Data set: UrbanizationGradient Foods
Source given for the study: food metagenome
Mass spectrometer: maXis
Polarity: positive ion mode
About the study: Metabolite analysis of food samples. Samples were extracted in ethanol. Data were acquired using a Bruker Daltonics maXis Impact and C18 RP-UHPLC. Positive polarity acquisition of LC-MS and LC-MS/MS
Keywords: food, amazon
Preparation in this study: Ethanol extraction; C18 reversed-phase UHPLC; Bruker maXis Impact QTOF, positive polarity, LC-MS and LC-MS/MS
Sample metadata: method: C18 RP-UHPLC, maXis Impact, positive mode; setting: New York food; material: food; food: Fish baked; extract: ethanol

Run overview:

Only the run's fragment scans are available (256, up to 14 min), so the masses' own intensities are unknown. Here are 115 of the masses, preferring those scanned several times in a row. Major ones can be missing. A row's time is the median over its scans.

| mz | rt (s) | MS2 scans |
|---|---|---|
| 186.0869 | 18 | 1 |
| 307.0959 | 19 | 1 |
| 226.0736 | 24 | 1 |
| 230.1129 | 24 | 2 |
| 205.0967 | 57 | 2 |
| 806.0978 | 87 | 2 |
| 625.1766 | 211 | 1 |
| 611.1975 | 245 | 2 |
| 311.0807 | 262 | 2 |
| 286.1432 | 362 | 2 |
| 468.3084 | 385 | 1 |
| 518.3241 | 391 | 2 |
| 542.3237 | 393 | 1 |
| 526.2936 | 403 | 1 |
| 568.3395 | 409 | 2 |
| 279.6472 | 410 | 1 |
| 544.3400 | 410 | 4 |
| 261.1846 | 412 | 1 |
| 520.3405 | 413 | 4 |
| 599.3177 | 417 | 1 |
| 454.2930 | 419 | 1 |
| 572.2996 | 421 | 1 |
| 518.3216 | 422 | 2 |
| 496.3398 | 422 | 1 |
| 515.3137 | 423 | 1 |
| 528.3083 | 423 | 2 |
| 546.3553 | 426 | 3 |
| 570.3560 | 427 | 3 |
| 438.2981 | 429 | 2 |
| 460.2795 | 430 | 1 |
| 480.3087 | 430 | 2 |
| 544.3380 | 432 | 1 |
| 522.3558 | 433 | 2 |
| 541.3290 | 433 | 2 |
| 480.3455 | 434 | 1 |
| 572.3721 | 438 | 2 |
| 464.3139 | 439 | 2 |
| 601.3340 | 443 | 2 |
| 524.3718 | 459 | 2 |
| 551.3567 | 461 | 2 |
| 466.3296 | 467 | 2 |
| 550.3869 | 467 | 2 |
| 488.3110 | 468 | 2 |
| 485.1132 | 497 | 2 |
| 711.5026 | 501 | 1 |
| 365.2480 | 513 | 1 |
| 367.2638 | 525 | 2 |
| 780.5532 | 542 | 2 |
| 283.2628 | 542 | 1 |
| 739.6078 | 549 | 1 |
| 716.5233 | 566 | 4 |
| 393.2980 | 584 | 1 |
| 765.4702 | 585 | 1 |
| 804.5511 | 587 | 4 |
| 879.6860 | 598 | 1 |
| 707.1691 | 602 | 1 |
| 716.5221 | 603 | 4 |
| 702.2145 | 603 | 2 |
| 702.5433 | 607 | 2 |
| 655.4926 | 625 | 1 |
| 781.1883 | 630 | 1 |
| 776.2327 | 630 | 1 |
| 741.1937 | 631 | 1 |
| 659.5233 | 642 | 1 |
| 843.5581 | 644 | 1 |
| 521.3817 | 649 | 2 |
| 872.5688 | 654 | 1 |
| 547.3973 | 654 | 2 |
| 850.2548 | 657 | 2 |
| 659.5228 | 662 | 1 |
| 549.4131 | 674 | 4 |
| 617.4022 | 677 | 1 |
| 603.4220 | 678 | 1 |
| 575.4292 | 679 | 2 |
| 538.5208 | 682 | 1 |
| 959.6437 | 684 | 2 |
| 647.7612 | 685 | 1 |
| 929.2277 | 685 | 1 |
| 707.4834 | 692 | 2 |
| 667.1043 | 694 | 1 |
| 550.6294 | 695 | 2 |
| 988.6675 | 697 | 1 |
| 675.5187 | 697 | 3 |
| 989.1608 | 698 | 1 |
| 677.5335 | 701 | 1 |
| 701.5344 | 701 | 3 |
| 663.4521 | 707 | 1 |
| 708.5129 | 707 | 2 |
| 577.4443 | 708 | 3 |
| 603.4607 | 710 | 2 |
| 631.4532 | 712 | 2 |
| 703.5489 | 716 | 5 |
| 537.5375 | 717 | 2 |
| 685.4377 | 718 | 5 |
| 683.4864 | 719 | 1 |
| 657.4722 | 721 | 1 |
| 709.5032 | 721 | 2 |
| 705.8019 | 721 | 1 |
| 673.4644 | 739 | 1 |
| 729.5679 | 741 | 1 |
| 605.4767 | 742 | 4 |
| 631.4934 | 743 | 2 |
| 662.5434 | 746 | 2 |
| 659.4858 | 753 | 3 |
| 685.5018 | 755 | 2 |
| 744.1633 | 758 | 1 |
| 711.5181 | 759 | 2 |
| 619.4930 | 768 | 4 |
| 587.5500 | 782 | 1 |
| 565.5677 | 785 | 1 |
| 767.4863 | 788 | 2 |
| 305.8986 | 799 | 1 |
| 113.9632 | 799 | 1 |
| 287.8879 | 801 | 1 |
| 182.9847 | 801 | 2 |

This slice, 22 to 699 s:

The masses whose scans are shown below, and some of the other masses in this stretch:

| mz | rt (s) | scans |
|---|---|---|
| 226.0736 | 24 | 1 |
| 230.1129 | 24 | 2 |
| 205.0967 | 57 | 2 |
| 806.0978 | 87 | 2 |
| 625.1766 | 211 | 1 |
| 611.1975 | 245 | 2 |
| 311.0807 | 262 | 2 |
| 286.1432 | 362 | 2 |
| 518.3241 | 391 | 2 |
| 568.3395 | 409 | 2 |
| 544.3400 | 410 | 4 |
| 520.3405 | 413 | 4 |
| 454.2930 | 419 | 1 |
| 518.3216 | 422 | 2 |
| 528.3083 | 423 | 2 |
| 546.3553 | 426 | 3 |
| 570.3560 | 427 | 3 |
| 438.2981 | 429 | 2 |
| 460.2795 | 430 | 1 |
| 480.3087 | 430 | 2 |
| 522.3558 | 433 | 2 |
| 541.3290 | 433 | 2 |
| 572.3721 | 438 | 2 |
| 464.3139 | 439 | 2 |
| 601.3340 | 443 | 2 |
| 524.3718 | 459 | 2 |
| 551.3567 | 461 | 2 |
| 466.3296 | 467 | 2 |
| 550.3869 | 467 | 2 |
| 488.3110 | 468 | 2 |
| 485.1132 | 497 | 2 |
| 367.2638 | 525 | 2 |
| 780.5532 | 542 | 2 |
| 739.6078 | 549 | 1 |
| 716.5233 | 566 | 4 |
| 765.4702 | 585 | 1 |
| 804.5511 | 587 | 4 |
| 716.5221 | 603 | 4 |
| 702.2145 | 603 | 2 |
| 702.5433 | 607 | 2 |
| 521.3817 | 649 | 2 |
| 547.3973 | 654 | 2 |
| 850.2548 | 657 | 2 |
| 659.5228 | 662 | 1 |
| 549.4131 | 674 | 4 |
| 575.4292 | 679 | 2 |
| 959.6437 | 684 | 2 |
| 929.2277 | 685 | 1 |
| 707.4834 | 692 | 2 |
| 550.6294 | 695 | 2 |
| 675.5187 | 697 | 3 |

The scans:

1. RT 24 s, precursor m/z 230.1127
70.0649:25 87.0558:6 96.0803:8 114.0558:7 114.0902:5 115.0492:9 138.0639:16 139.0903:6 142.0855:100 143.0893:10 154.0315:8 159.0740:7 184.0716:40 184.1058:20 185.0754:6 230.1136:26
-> Mass differences fit CH2O2 to 184.1058, C2H6O to 184.0716. By mass alone: 115.0492 C4H7N2O2+, 96.0803 C6H10N+, 87.0558 C3H7N2O+, 70.0649 C4H8N+. Possible markers: 70.0649 (proline immonium). No formula scored well. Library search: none.

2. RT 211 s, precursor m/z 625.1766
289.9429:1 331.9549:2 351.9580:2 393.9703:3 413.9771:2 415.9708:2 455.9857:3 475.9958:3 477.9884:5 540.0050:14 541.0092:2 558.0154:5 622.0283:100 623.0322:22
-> The ion is C28H33O16+. Much of the strong signal is not assigned to this ion.

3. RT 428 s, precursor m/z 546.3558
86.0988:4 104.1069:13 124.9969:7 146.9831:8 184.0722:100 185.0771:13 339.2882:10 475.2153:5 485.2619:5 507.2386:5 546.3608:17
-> Likely the lipid LPC 20:3 (C28H52NO7P, [M+H]+). Estimated probability 0.72.
Peaks:
104.1069: C5H14NO+
146.9831: C4H4O4P+
184.0722: C5H15NO4P+
339.2882: C21H39O3+
546.3608: precursor

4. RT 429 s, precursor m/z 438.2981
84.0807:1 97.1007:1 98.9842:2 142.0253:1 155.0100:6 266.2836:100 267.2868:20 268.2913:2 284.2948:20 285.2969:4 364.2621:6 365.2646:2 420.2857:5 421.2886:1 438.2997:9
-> LPE O-16:1, C21H44NO6P, [M+H]+ (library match).
Peaks:
84.0807: C5H10N+
97.1007: C7H13+
98.9842: H4O4P+
142.0253: C2H9NO4P+
155.0100: C3H8O5P+
266.2836: C18H36N+
284.2948: C18H38NO+
364.2621: C18H39NO4P+ loss of C3H6O2
420.2857: C21H43NO5P+ loss of H2O
438.2997: precursor

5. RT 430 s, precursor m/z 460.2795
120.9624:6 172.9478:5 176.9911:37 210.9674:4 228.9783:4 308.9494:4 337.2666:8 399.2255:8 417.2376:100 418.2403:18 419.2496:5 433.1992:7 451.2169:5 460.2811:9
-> Appears at about the same time as scan 4, and the two masses fit one molecule, C21H44NO6P, as [M+H]+ there and [M+Na]+ here. A weak lead: LPE O-16:1, C21H44NO6P, [M+Na]+. Estimated probability 0.53.
Peaks:
176.9911: C3H7NaO5P+
399.2255: C19H37NaO5P+ loss of C2H7NO
417.2376: C19H39NaO6P+ loss of C2H5N
460.2811: precursor

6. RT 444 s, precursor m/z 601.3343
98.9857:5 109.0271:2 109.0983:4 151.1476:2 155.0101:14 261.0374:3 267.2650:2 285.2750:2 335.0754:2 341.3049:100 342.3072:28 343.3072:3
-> Likely the lipid LPI 18:0 (C27H53O12P, [M+H]+). Estimated probability 0.78.
Peaks:
155.0101: C3H8O5P+
341.3049: C21H41O3+

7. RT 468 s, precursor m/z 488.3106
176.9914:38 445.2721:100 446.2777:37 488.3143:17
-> The ion is C23H48NNaO6P+. This scan alone may not settle the call.

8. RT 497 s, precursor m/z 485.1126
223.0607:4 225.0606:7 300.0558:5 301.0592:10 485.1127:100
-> Reads as siloxane background ion. This scan alone may not settle the call. Estimated probability 0.93.

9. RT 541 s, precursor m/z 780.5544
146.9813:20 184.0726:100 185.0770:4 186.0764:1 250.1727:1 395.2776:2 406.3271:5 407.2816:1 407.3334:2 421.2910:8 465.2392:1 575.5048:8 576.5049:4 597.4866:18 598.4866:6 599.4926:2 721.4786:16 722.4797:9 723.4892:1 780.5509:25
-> Best ion formula, uncertain: C42H80NNaO8P+. Estimated probability 0.62. Likely class: Glycerophospholipids.
Peaks:
146.9813: C2H5NaO4P+
406.3271: C23H45NNaO3+
421.2910: C23H42NaO5+
721.4786: C39H71NaO8P+ loss of C3H9N
780.5509: precursor

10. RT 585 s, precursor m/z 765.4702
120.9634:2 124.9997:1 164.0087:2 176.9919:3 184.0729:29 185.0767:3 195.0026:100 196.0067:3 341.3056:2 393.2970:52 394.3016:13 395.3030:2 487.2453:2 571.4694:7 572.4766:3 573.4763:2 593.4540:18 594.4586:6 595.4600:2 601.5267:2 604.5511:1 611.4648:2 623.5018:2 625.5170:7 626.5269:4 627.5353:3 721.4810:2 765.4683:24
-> Best ion formula, uncertain: C40H71NaO10P+.
Peaks:
195.0026: C3H9NaO6P+
393.2970: C22H42NaO4+
625.5170: C39H70NaO4+
765.4683: precursor

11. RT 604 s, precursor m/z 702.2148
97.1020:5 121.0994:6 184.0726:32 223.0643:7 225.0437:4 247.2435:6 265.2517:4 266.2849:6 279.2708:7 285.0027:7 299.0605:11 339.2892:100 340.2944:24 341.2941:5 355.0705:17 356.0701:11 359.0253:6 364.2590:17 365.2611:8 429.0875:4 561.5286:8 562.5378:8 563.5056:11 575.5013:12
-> Reads as siloxane background ion. This scan alone may not settle the call. Estimated probability 0.93.

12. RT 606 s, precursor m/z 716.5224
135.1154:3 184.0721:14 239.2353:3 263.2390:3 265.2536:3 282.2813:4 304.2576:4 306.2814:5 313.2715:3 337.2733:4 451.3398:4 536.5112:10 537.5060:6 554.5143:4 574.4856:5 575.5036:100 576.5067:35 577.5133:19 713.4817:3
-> The ion is C39H75NO8P+. This scan alone may not settle the call. Estimated probability 0.98.
Peaks:
184.0721: C5H15NO4P+
554.5143: C34H68NO4+
575.5036: C37H67O4+

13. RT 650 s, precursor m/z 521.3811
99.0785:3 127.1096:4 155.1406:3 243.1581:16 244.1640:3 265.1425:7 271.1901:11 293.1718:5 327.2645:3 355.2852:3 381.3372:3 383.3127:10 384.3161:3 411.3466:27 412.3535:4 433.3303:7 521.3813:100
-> Best ion formula, uncertain: C29H54NaO6+.
Peaks:
243.1581: C13H23O4+
265.1425: C15H21O4+
271.1901: C15H27O4+
293.1718: C15H26NaO4+
327.2645: C21H36NaO+
355.2852: C21H39O4+
381.3372: C24H45O3+
383.3127: C21H44NaO4+
411.3466: C25H47O4+
521.3813: precursor

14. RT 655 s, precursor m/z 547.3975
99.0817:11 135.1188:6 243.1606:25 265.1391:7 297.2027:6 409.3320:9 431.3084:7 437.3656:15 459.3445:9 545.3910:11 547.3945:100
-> The ion is C31H56NaO6+. This scan alone may not settle the call.

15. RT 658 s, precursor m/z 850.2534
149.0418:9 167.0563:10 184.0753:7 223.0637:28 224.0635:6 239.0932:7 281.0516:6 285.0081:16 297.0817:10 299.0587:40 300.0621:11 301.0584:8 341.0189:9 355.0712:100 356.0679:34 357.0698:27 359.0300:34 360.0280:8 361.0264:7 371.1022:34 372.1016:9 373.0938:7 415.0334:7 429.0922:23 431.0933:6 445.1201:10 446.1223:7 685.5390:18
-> Reads as siloxane background ion. Estimated probability 0.95.

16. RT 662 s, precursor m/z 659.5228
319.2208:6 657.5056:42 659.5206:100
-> The ion is C39H72NaO6+. This scan alone may not settle the call.

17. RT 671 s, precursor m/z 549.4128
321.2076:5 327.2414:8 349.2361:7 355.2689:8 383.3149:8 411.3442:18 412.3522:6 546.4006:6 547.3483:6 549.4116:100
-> Best ion formula, uncertain: C31H58NaO6+.
Peaks:
349.2361: C19H34NaO4+
383.3149: C23H43O4+
549.4116: precursor

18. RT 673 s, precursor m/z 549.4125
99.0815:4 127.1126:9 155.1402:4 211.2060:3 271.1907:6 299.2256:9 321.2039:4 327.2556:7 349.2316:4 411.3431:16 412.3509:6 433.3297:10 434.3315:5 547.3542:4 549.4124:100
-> The ion is C31H58NaO6+. This scan alone may not settle the call.

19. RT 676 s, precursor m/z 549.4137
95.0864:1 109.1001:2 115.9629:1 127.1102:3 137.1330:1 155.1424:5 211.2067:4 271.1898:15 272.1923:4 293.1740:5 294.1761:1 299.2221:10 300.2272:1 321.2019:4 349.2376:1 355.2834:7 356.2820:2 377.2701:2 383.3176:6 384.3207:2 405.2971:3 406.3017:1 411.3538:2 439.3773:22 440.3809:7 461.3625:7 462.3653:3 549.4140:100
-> Best ion formula, uncertain: C31H58NaO6+.
Peaks:
95.0864: C7H11+
109.1001: C8H13+
137.1330: C10H17+
155.1424: C10H19O+
271.1898: C15H27O4+
293.1740: C17H25O4+
299.2221: C17H31O4+
321.2019: C17H30NaO4+
405.2971: C23H42NaO4+
461.3625: C29H49O4+
549.4140: precursor

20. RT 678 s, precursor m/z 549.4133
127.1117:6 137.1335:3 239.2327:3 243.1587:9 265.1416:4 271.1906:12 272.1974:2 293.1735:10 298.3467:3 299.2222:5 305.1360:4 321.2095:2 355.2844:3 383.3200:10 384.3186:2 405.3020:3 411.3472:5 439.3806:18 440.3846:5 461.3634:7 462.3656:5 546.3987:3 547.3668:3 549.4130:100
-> The ion is C31H58NaO6+. Estimated probability 0.98. Likely class: Glycerolipids.
Peaks:
127.1117: C8H15O+
243.1587: C13H23O4+
271.1906: C15H27O4+
299.2222: C17H31O4+
355.2844: C21H39O4+
411.3472: C25H47O4+
461.3634: C29H49O4+
549.4130: precursor

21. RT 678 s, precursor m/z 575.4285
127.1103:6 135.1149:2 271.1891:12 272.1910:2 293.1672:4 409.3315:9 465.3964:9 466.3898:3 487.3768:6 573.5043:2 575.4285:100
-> Likely formula C33H60O6 ([M+Na]+, ion C33H60NaO6+). Estimated probability 0.93. Likely class: Glycerolipids. This scan alone may not settle the call.
Peaks:
409.3315: C25H45O4+
575.4285: precursor

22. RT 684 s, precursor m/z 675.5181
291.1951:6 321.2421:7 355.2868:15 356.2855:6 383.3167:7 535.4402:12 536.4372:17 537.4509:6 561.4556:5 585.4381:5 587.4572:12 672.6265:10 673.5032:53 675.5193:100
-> Best ion formula, uncertain: C39H72NaO7+. This scan alone may not settle the call.

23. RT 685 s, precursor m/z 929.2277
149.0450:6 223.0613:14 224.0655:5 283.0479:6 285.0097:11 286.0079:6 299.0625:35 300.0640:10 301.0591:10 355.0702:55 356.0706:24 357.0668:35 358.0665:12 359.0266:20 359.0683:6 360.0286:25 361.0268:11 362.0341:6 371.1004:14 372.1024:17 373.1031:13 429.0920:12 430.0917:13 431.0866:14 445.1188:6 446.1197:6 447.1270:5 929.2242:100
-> Reads as siloxane background ion. Estimated probability 0.95.

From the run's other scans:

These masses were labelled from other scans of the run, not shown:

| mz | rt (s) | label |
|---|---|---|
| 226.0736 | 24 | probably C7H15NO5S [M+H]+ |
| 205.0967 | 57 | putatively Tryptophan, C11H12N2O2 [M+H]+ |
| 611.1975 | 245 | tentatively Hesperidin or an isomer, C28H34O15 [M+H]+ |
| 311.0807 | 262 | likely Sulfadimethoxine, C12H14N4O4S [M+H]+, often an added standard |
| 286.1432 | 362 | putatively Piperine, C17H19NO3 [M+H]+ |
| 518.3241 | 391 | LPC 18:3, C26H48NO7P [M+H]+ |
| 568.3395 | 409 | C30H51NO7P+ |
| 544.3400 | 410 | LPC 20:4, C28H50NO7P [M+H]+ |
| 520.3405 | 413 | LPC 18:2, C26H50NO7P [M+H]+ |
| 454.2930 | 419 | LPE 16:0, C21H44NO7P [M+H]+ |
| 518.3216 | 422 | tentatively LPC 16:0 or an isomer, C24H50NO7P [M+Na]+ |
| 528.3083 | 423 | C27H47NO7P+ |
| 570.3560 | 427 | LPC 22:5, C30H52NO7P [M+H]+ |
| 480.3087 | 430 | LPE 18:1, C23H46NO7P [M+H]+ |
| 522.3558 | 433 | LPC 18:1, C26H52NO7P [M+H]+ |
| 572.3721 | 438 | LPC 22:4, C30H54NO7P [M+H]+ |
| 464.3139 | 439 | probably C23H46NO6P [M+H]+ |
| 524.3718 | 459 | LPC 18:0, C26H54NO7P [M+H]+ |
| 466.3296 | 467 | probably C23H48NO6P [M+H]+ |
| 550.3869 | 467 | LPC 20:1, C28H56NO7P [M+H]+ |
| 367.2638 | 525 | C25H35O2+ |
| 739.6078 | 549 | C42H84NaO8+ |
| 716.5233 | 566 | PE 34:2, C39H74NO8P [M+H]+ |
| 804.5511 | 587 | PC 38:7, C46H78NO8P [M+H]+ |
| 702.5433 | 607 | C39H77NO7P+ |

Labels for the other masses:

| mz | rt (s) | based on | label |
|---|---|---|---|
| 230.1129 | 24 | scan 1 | unknown |
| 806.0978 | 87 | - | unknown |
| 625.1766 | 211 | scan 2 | probably C28H33O16+ (the spectrum may be mixed) |
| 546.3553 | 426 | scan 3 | likely LPC 20:3, C28H52NO7P [M+H]+ |
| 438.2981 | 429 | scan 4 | putatively LPE O-16:1, C21H44NO6P [M+H]+ |
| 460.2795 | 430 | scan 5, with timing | probably [M+Na]+ of the molecule that gives 438.2981 (putatively LPE O-16:1) |
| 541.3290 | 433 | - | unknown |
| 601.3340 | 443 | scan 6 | likely LPI 18:0, C27H53O12P [M+H]+ |
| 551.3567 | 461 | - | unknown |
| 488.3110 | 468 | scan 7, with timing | probably [M+Na]+ of the molecule that gives 466.3296 (C23H48NO6P) |
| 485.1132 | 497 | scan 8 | probably a siloxane background ion |
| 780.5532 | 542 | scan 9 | tentatively C42H80NNaO8P+ |
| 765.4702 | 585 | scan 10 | tentatively C40H71NaO10P+ |
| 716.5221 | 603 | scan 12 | probably C39H75NO8P+ |
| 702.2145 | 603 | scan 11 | probably a siloxane background ion |
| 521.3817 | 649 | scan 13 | tentatively C29H54NaO6+ |
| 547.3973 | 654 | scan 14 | probably C31H56NaO6+ |
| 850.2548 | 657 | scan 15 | probably a siloxane background ion |
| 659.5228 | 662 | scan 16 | probably C39H72NaO6+ |
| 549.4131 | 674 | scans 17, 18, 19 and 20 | tentatively C31H58NaO6+ |
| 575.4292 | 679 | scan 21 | probably C33H60O6 [M+Na]+ |
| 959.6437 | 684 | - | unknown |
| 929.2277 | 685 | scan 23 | probably a siloxane background ion |
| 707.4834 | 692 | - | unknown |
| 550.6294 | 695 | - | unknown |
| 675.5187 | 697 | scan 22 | tentatively C39H72NaO7+ |

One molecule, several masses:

- At 429 s, 2 masses probably come from one molecule, putatively LPE O-16:1 (C21H44NO6P): 438.2981 [M+H]+ and 460.2795 [M+Na]+.
- At 467 s, 2 masses probably come from one molecule, C23H48NO6P: 466.3296 [M+H]+ and 488.3110 [M+Na]+.